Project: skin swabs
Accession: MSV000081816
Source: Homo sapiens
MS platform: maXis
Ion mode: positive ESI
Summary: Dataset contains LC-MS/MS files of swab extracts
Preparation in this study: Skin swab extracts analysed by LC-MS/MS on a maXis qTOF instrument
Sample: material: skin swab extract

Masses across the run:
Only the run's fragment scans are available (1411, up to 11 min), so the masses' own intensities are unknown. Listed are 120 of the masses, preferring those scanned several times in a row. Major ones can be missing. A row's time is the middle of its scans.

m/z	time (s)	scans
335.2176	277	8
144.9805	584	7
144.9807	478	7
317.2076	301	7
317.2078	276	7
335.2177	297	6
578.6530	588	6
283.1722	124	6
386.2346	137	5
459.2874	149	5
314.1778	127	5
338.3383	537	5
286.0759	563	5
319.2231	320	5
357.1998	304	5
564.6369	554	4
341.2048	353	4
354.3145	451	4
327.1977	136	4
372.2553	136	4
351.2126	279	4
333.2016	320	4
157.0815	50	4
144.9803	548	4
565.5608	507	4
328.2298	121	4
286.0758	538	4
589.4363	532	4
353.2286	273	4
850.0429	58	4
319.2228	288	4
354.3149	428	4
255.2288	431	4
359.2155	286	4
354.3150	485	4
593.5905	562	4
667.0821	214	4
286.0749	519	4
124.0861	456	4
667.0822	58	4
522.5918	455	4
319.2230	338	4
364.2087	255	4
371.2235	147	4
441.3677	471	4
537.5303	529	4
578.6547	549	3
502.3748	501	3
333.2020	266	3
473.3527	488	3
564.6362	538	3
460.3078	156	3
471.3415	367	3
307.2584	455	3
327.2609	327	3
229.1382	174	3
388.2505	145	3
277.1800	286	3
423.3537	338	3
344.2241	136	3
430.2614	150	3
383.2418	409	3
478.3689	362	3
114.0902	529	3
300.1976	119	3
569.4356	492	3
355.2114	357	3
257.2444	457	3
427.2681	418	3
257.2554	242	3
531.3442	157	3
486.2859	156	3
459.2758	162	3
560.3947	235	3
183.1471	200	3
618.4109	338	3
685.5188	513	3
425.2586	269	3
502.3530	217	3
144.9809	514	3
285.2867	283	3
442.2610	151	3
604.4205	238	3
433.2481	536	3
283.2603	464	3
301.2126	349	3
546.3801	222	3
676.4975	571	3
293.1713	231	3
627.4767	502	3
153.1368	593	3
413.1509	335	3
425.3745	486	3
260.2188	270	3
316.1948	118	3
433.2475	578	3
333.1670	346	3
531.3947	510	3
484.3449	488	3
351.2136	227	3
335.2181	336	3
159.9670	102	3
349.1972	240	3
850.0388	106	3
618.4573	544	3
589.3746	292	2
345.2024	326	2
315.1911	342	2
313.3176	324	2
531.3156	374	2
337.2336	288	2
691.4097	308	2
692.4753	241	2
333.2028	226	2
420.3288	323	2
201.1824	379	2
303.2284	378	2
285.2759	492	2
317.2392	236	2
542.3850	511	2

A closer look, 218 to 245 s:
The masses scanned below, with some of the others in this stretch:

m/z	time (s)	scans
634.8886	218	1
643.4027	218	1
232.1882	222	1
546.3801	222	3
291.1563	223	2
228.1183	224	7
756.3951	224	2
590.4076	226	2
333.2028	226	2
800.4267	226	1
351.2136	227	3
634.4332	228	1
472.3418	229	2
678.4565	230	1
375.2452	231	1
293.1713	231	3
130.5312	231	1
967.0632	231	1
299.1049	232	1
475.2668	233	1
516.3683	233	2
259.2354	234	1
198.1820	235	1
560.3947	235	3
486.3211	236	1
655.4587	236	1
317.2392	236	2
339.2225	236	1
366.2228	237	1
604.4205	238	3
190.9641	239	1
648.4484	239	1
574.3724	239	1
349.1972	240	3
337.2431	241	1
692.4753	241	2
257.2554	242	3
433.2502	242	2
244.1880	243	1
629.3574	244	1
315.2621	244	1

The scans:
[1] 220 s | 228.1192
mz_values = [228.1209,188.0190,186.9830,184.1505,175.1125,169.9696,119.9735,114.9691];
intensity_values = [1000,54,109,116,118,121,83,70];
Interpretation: The ion is C9H19NNaO4+. Another ion of the same compound would help confirm this.

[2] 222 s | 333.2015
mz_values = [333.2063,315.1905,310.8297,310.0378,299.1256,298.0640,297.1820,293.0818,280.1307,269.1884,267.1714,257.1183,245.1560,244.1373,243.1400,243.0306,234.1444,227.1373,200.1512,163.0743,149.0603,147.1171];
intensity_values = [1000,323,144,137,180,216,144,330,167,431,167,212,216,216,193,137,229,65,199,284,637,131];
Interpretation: Tentative composition C20H29O4+. This scan alone may not settle the call.

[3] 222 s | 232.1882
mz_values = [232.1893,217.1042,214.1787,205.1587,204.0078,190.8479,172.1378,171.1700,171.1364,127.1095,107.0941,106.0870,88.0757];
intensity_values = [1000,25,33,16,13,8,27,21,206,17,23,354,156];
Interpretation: Ion C12H26NO3+, likely [M+H]+ of C12H25NO3; structure open.
Possible structures for C12H25NO3 [M+H]+ (probability): N,N-bis(2-hydroxyethyl)octanamide, CCCCCCCC(=O)N(CCO)CCO (0.27) | something else (0.73)
Annotated peaks: 88.0757: C4H10NO+ loss of C8H16O2 | 106.0870: C4H12NO2+ loss of C8H14O | 171.1364: C10H19O2+ loss of C2H7NO | 214.1787: C12H24NO2+ loss of H2O | 232.1893: C12H26NO3+ precursor

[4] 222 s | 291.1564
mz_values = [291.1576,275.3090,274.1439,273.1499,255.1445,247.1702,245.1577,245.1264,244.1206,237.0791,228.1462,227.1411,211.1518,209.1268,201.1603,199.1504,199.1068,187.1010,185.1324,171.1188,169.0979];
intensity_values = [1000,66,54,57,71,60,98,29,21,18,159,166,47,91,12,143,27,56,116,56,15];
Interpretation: The ion is C17H23O4+. This scan alone may not settle the call.

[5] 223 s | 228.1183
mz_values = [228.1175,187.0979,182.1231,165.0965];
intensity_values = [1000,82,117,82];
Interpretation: The ion is C9H19NNaO4+. Another ion of the same compound would help confirm this.

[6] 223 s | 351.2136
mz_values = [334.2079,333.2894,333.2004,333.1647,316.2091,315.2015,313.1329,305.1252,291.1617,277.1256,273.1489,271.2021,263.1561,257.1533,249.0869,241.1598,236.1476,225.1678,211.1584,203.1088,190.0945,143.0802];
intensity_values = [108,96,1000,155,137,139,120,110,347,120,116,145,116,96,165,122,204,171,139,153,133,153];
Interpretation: The ion is C20H31O5+. This scan alone may not settle the call.

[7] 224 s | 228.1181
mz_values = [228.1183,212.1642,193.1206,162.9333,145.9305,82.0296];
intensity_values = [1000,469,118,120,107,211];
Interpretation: Tentative composition C9H19NNaO4+. Another ion of the same compound would help confirm this.

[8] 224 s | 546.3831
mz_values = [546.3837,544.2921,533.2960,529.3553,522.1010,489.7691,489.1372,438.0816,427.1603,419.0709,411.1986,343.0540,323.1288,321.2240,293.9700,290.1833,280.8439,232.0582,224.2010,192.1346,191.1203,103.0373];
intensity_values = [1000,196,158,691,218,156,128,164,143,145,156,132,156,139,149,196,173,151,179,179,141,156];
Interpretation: Neutral losses: NH3 to 529.3553. Low-mass fragments fit 103.0373 C4H7O3+. No confident formula. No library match.

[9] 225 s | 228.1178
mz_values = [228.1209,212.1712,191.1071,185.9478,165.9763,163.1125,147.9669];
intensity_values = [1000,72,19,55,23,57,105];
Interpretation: Tentative composition C9H19NNaO4+. Another ion of the same compound would help confirm this.

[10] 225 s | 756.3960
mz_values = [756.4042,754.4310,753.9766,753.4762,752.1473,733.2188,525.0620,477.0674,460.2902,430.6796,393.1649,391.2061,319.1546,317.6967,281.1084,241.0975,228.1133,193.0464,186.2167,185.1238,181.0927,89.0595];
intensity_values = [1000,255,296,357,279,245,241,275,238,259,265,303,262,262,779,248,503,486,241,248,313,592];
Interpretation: Tentative composition C34H62NO17+. This scan alone may not settle the call. Much of the strong signal is not assigned to this ion.

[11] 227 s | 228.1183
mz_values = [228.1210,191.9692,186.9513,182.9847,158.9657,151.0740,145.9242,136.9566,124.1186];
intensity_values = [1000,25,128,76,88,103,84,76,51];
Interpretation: Tentative composition C9H19NNaO4+. Another ion of the same compound would help confirm this.

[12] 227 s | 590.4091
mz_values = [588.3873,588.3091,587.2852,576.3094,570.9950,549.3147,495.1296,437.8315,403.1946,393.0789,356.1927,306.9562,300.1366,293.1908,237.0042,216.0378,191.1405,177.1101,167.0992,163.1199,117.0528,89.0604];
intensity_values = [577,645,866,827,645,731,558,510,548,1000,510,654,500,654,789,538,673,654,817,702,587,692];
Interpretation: Low-mass fragments fit 117.0528 C5H9O3+, 89.0604 C4H9O2+. Often a marker: 89.0604 (polyethylene glycol unit); isomers are possible. No confident formula. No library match.

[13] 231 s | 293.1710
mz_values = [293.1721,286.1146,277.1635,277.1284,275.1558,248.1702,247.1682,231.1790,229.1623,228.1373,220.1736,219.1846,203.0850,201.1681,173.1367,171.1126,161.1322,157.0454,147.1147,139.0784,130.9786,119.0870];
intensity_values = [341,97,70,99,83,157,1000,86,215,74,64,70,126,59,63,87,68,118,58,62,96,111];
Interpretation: Tentative composition C17H25O4+. This scan alone may not settle the call.
Annotated peaks: 119.0870: C9H11+ loss of C8H14O4 | 147.1147: C11H15+ loss of C6H10O4 | 161.1322: C12H17+ loss of C5H8O4 | 247.1682: C16H23O2+ loss of CH2O2 | 293.1721: C17H25O4+ precursor

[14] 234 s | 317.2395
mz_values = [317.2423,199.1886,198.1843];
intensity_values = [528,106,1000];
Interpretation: Likely 2-[2-(decanoylamino)ethyl-(2-hydroxyethyl)amino]acetic acid, CCCCCCCCCC(=O)NCCN(CCO)CC(=O)O (C16H32N2O4, [M+H]+). Class: Carboxylic acids and derivatives.
Possible structures for C16H32N2O4 [M+H]+ (probability): 2-[2-(decanoylamino)ethyl-(2-hydroxyethyl)amino]acetic acid, CCCCCCCCCC(=O)NCCN(CCO)CC(=O)O (0.77) | something else (0.23)
Annotated peaks: 198.1843: C12H24NO+ (piece *CCNC(=O)CCCCCCCCC) | 317.2423: C16H33N2O4+ precursor

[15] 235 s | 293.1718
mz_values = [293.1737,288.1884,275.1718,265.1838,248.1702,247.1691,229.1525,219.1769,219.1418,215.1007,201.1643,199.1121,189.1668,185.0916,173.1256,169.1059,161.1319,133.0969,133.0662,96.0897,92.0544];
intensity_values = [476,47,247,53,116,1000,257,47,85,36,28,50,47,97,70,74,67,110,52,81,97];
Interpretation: Ion C17H25O4+, likely [M+H]+ of C17H24O4; structure open. This scan alone may not settle the call.
Annotated peaks: 133.0662: C9H9O+ loss of C8H16O3 | 161.1319: C12H17+ loss of C5H8O4 | 199.1121: C14H15O+ | 247.1691: C16H23O2+ loss of CH2O2 | 293.1737: C17H25O4+ precursor

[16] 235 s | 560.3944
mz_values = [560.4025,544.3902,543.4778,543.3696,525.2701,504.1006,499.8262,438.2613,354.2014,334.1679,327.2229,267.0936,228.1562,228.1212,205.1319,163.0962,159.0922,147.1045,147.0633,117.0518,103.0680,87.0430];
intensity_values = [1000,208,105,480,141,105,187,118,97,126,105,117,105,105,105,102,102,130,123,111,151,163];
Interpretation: Neutral losses: NH3 to 543.3696. Low-mass fragments fit 87.0430 C4H7O2+. No confident formula. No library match.

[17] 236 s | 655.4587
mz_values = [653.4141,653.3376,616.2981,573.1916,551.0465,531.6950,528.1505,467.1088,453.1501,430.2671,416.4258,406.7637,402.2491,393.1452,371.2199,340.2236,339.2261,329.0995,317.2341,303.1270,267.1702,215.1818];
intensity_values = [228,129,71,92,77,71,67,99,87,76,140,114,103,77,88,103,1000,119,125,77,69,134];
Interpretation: Likely 2-[2-(decanoylamino)ethyl-(2-hydroxyethyl)amino]acetic acid, CCCCCCCCCC(=O)NCCN(CCO)CC(=O)O (C16H32N2O4, [2M+Na]+). Another ion of the same compound would help confirm this.
Annotated peaks: 371.2199: C18H31N2O6+

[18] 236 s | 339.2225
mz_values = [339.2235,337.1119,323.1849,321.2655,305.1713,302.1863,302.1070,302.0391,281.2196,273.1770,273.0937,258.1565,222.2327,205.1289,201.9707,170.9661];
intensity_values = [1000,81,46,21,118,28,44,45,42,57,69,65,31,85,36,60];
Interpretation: Comes out with scan 14, and the two masses fit one molecule, C16H32N2O4, as [M+H]+ there and [M+Na]+ here. So this ion is probably C16H32N2NaO4+.

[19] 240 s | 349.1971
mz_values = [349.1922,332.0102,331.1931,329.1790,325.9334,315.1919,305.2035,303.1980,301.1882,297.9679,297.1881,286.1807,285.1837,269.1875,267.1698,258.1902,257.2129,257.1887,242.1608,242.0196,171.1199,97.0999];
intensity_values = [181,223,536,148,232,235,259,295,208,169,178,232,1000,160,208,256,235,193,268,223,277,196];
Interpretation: The ion is C20H29O5+. This scan alone may not settle the call.

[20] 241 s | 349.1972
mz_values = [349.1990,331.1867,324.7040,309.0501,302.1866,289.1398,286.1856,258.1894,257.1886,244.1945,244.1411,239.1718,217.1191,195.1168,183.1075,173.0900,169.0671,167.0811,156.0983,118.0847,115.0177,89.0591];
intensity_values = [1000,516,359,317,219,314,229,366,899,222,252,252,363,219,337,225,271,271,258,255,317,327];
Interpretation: Tentative composition C20H29O5+. This scan alone may not settle the call. Much of the strong signal is not assigned to this ion.

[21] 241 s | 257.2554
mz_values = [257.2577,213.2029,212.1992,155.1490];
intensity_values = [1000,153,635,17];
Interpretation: Tentative composition C15H33N2O+.
Possible structures for C15H32N2O [M+H]+ (probability): N-[3-(ethylamino)propyl]decanamide, CCCCCCCCCC(=O)NCCCNCC (0.05) | N-[3-(dimethylamino)propyl]decanamide, CCCCCCCCCC(=O)NCCCN(C)C (0.04) | N-[2-(dimethylamino)ethyl]undecanamide, CCCCCCCCCCC(=O)NCCN(C)C (0.04) | something else (0.87)
Annotated peaks: 212.1992: C13H26NO+ loss of C2H7N | 257.2577: C15H33N2O+ precursor

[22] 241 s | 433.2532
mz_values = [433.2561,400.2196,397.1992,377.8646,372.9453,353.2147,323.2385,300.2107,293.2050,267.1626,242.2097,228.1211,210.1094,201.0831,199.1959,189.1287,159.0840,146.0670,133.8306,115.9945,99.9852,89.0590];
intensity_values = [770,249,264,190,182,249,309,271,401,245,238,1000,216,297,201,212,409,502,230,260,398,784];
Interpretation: Tentative composition C18H38N2NaO8+. Another ion of the same compound would help confirm this.
Annotated peaks: 89.0590: C4H9O2+ | 115.9945: CH3NNaO4+ | 189.1287: C13H17O+ | 201.0831: C6H14N2NaO4+ | 210.1094: C9H17NNaO3+ | 242.2097: C14H28NO2+ loss of C4H10NNaO6 | 300.2107: C14H31NNaO4+ loss of C4H7NO4 | 353.2147: C16H33O8+ loss of C2H5N2Na | 433.2561: C18H38N2NaO8+ precursor

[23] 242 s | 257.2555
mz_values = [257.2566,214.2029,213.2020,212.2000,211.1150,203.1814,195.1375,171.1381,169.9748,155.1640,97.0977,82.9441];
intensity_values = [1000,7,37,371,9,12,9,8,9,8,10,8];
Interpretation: [M+H]+ of C15H32N2O; best candidate, uncertain: N-[3-(dimethylamino)propyl]decanamide, CCCCCCCCCC(=O)NCCCN(C)C. Class: Fatty Acyls.
Possible structures for C15H32N2O [M+H]+ (probability): N-[3-(dimethylamino)propyl]decanamide, CCCCCCCCCC(=O)NCCCN(C)C (0.67) | something else (0.33)
Annotated peaks: 212.2000: C13H26NO+ loss of C2H7N | 257.2566: C15H33N2O+ precursor

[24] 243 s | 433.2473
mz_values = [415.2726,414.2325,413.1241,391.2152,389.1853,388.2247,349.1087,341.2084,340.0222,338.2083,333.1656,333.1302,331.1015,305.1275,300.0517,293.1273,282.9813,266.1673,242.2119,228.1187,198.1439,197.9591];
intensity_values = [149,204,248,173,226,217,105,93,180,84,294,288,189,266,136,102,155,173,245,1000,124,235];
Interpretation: Tentative composition C18H38N2NaO8+. Another ion of the same compound would help confirm this.
Annotated peaks: 198.1439: C9H21NNaO2+ | 228.1187: C9H19NNaO4+ | 242.2119: C14H28NO2+ loss of C4H10NNaO6 | 333.1302: C11H22N2NaO8+ loss of C7H16 | 341.2084: C17H29N2O5+ | 389.1853: C15H30N2NaO8+ loss of C3H8

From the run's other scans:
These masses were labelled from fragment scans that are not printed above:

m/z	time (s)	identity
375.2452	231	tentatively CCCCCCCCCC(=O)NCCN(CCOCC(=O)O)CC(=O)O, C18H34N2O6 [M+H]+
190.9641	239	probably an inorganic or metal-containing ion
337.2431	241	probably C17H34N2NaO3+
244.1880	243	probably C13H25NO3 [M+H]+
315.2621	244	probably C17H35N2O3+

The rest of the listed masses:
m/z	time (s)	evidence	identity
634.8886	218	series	probably a PEG-type polymer or detergent, one of a series with steps of C2H4O
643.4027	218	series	probably a PEG-type polymer or detergent, one of a series with steps of C2H4O
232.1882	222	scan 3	probably C12H25NO3 [M+H]+
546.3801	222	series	probably a PEG-type polymer or detergent, one of a series with steps of C2H4O
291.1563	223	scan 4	probably C17H23O4+
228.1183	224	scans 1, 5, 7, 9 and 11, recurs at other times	probably C9H19NNaO4+ (perhaps background, or a peak's tail)
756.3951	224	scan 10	tentatively C34H62NO17+ (the spectrum may be mixed)
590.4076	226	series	probably a PEG-type polymer or detergent, one of a series with steps of C2H4O
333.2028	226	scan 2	tentatively C20H29O4+
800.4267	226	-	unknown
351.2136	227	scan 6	probably C20H31O5+
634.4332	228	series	probably a PEG-type polymer or detergent, one of a series with steps of C2H4O
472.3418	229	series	probably a PEG-type polymer or detergent, one of a series with steps of C2H4O
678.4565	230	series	probably a PEG-type polymer or detergent, one of a series with steps of C2H4O
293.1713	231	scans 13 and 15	probably C17H24O4 [M+H]+
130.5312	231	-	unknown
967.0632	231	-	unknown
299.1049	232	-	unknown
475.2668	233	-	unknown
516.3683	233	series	probably a PEG-type polymer or detergent, one of a series with steps of C2H4O
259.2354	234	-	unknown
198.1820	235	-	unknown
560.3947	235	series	probably a PEG-type polymer or detergent, one of a series with steps of C2H4O
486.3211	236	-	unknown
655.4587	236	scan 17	likely 2-[2-(decanoylamino)ethyl-(2-hydroxyethyl)amino]acetic acid, C16H32N2O4 [2M+Na]+, usually a lab contaminant
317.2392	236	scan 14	likely 2-[2-(decanoylamino)ethyl-(2-hydroxyethyl)amino]acetic acid, C16H32N2O4 [M+H]+, usually a lab contaminant
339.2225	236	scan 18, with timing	probably [M+Na]+ of the molecule that gives 317.2392 (C16H32N2O4), usually a lab contaminant
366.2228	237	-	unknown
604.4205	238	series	probably a PEG-type polymer or detergent, one of a series with steps of C2H4O
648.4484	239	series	probably a PEG-type polymer or detergent, one of a series with steps of C2H4O
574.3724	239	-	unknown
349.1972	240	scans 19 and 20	probably C20H29O5+
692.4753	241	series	probably a PEG-type polymer or detergent, one of a series with steps of C2H4O
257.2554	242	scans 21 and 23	tentatively N-[3-(dimethylamino)propyl]decanamide, C15H32N2O [M+H]+, usually a lab contaminant
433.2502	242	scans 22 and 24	tentatively C18H38N2NaO8+
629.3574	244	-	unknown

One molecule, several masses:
- At 236 s, 2 masses probably come from one molecule, likely 2-[2-(decanoylamino)ethyl-(2-hydroxyethyl)amino]acetic acid (C16H32N2O4), usually a lab contaminant: 317.2392 [M+H]+ and 339.2225 [M+Na]+.